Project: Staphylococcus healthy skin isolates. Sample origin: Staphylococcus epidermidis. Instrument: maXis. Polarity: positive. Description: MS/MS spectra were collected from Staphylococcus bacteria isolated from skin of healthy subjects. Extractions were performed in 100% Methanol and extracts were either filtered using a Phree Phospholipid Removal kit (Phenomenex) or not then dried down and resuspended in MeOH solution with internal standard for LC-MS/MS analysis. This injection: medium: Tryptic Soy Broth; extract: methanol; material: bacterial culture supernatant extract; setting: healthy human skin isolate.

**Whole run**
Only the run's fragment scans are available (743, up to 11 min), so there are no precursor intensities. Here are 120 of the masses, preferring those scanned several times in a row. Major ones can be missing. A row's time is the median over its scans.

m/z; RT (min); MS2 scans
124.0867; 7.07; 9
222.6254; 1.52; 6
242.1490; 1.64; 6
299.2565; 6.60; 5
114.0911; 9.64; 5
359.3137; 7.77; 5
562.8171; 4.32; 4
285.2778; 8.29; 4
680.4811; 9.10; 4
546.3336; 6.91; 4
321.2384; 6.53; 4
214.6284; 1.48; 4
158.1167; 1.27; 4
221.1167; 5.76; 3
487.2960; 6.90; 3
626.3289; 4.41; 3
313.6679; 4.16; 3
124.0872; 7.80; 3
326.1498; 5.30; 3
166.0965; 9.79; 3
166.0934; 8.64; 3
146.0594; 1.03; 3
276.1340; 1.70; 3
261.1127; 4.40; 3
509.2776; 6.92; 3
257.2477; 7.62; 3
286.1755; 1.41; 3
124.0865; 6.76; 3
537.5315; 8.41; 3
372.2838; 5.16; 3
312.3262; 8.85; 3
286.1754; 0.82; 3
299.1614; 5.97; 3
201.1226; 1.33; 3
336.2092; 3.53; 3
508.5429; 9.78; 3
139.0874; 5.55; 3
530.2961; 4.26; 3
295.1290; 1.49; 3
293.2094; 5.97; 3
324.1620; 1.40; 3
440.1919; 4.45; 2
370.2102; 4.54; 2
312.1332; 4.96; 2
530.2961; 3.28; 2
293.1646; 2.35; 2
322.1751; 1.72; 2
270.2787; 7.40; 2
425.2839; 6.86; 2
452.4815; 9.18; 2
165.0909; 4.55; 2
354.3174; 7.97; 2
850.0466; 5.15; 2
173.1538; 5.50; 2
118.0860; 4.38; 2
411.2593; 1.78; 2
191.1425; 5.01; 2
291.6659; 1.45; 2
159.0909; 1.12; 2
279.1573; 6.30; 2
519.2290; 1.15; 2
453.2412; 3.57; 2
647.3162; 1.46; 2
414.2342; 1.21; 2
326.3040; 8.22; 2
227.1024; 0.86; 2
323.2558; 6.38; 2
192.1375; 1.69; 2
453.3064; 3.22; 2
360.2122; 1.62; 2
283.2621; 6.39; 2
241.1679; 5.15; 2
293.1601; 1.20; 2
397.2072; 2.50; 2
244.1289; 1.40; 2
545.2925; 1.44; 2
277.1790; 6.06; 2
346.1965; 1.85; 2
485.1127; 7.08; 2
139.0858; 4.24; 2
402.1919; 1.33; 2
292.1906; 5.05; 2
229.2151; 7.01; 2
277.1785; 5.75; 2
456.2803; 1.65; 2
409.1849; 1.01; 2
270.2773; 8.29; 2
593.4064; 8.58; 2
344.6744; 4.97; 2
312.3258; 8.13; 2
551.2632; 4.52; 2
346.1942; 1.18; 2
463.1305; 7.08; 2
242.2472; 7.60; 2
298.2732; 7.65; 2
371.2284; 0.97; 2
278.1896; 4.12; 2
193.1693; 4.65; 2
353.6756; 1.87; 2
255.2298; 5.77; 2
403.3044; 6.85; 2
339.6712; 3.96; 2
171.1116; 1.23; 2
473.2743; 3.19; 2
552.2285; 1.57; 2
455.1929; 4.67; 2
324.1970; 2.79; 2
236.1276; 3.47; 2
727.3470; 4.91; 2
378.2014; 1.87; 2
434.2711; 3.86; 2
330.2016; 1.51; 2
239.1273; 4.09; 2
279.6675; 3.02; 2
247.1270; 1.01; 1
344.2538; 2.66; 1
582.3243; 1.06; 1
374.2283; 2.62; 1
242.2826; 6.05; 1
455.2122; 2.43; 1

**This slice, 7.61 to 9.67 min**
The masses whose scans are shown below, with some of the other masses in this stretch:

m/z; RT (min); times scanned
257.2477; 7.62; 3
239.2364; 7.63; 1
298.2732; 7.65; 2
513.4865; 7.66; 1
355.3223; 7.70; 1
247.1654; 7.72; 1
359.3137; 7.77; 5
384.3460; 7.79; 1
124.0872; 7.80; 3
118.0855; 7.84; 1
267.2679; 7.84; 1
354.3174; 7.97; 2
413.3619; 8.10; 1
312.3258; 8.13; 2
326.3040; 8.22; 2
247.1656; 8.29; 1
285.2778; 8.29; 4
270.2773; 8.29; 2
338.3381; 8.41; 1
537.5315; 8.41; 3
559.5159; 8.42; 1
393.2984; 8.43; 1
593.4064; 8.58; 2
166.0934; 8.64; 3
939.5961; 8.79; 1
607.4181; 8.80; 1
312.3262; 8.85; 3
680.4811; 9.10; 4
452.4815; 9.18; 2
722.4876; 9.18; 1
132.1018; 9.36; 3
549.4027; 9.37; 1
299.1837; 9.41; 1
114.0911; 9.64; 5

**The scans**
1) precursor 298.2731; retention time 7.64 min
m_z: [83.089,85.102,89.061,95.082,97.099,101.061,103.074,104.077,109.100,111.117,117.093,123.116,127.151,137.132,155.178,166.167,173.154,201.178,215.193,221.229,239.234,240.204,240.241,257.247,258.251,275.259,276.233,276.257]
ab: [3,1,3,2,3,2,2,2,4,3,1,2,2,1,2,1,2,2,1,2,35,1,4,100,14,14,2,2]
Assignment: Composition C18H36NO2+; not identified further.
Annotated peaks:
m/z 239.234 C16H31O+ loss of C2H5NO
m/z 257.247 C16H33O2+ loss of C2H3N

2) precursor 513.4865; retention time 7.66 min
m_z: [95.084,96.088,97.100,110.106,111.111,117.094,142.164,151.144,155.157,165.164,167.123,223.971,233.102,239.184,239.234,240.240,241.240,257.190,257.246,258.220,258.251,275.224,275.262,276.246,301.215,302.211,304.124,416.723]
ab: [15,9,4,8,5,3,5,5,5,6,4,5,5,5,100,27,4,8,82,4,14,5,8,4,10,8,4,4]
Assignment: Composition C32H65O4+; not identified further. This scan alone may not settle the call.
Annotated peaks:
m/z 95.084 C7H11+
m/z 165.164 C12H21+
m/z 239.234 C16H31O+
m/z 257.246 C16H33O2+
m/z 275.224 C15H31O4+

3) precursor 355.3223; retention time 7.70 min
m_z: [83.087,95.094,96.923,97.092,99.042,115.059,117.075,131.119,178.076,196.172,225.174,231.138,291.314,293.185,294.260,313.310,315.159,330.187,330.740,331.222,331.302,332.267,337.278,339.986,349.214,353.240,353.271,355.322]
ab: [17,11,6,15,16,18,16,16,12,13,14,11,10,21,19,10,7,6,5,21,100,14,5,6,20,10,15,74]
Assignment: Precursor loses C2H2O to 313.310. Fragments with one fitting formula: 83.087 C6H11+. No formula scored well. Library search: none.

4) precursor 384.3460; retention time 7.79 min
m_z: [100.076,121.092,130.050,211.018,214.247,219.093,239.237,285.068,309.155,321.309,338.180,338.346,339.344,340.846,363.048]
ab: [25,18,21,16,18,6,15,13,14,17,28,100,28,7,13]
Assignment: Best ion formula, uncertain: C23H46NO3+. Much of the strong signal is not assigned to this ion.

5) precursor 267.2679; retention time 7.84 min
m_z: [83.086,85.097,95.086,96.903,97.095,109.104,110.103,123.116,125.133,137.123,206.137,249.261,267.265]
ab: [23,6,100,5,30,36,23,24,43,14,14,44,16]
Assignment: Composition C18H35O+; not identified further. May be an in-source fragment.
Annotated peaks:
m/z 83.086 C6H11+ loss of C12H24O
m/z 95.086 C7H11+ loss of C11H24O
m/z 123.116 C9H15+ loss of C9H20O
m/z 125.133 C9H17+ loss of C9H18O

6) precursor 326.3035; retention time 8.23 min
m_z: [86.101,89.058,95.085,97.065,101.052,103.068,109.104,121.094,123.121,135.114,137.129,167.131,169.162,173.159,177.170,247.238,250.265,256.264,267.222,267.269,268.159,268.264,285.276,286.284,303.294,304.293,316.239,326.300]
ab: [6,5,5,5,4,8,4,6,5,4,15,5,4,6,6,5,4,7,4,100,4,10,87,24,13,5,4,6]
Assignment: Composition C20H40NO2+; not identified further.
Annotated peaks:
m/z 95.085 C7H11+
m/z 97.065 C6H9O+
m/z 256.264 C16H34NO+ loss of C4H6O
m/z 267.269 C18H35O+ loss of C2H5NO
m/z 268.264 C17H34NO+ loss of C3H6O
m/z 285.276 C18H37O2+ loss of C2H3N

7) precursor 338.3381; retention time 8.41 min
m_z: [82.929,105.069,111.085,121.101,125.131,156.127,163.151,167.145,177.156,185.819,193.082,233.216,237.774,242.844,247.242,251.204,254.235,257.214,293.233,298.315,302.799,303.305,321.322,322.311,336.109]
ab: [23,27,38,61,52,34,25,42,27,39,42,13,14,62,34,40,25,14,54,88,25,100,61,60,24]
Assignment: Composition C22H44NO+; not identified further. This scan alone may not settle the call.

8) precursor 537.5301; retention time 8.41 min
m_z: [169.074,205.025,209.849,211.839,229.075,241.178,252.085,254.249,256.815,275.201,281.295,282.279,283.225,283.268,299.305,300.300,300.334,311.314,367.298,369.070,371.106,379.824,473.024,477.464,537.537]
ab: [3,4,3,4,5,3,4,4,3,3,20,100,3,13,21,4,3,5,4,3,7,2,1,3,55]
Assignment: [M+H]+ of C34H68N2O2; probably N-[2-(hexadecanoylamino)ethyl]hexadecanamide, CCCCCCCCCCCCCCCC(=O)NCCNC(=O)CCCCCCCCCCCCCCC or a near isomer. Class: Fatty Acyls.
Annotated peaks:
m/z 281.295 C18H37N2+
m/z 282.279 C18H36NO+
m/z 299.305 C18H39N2O+
m/z 537.537 C34H69N2O2+ precursor

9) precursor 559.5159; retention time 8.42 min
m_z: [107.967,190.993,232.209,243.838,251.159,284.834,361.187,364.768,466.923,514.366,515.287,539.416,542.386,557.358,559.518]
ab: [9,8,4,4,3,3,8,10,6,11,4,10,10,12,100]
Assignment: Elutes with scan 8, and together they fit one molecule, C34H68N2O2, as [M+H]+ there and [M+Na]+ here. That would make the ion C34H68N2NaO2+.

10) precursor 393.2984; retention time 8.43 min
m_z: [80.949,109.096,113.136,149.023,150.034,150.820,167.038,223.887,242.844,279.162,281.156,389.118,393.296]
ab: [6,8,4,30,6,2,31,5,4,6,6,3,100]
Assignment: Best ion formula, uncertain: C24H41O4+.

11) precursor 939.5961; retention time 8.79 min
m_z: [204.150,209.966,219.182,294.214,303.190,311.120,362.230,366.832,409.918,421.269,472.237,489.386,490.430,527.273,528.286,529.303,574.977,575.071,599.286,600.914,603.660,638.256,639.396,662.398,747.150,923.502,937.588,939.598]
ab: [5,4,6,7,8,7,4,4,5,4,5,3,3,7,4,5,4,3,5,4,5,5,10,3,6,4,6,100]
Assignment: Tentatively CC(C)(C)c1cc(CCC(=O)OCC(CO)(COC(=O)CCc2cc(C(C)(C)C)c(O)c(C(C)(C)C)c2)COC(=O)CCc2cc(C(C)(C)C)c(O)c(C(C)(C)C)c2)cc(C(C)(C)C)c1O (C56H84O10, [M+Na]+). Another ion of the same compound would help confirm this.
Annotated peaks:
m/z 303.190 C17H28NaO3+
m/z 489.386 C29H54NaO4+
m/z 939.598 C56H84NaO10+ precursor

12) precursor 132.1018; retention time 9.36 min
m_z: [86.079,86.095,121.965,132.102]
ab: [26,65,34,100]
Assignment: C6H14NO2+; most likely C6H13NO2 as [M+H]+. No structure assigned. Class: Carboxylic acids and derivatives.
Annotated peaks:
m/z 86.095 C5H12N+ loss of CH2O2
m/z 132.102 C6H14NO2+ precursor

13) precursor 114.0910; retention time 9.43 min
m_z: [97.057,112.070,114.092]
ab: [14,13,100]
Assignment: Best ion formula, uncertain: C6H12NO+. Another ion of the same compound would help confirm this.

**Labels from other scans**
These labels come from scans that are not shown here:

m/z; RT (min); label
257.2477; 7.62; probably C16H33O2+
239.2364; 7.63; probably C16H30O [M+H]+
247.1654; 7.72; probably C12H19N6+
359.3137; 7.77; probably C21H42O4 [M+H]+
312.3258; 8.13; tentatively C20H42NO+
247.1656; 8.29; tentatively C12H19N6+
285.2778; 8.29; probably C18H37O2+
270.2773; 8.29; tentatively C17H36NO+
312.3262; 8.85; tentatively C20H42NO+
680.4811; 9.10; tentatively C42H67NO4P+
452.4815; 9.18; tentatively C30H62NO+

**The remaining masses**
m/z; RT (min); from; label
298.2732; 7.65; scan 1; C18H36NO2+
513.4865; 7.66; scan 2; probably C32H65O4+
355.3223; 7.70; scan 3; unassigned
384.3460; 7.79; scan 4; tentatively C23H46NO3+ (the spectrum may be mixed)
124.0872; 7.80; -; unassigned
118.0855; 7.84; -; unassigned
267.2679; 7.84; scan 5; C18H35O+
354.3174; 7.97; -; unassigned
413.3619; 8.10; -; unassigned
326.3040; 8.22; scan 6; C20H40NO2+
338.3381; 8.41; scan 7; probably C22H44NO+
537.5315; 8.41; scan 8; likely N-[2-(hexadecanoylamino)ethyl]hexadecanamide or an isomer, C34H68N2O2 [M+H]+, usually a lab contaminant
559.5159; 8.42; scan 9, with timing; probably [M+Na]+ of the molecule that gives 537.5315 (likely N-[2-(hexadecanoylamino)ethyl]hexadecanamide or an isomer), usually a lab contaminant
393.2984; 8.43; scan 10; tentatively C24H41O4+
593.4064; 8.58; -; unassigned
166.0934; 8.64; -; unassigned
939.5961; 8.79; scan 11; tentatively CC(C)(C)c1cc(CCC(=O)OCC(CO)(COC(=O)CCc2cc(C(C)(C)C)c(O)c(C(C)(C)C)c2)COC(=O)CCc2cc(C(C)(C)C)c(O)c(C(C)(C)C)c2)cc(C(C)(C)C)c1O, C56H84O10 [M+Na]+, usually a lab contaminant
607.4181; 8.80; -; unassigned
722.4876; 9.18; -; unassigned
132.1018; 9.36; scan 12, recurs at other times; probably C6H13NO2 [M+H]+ (perhaps background, or a peak's tail)
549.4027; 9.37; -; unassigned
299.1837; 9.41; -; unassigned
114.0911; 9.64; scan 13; tentatively C6H12NO+

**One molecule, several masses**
- At 8.41 min, 2 masses probably come from one molecule, likely N-[2-(hexadecanoylamino)ethyl]hexadecanamide or an isomer (C34H68N2O2), usually a lab contaminant: 537.5315 [M+H]+ and 559.5159 [M+Na]+.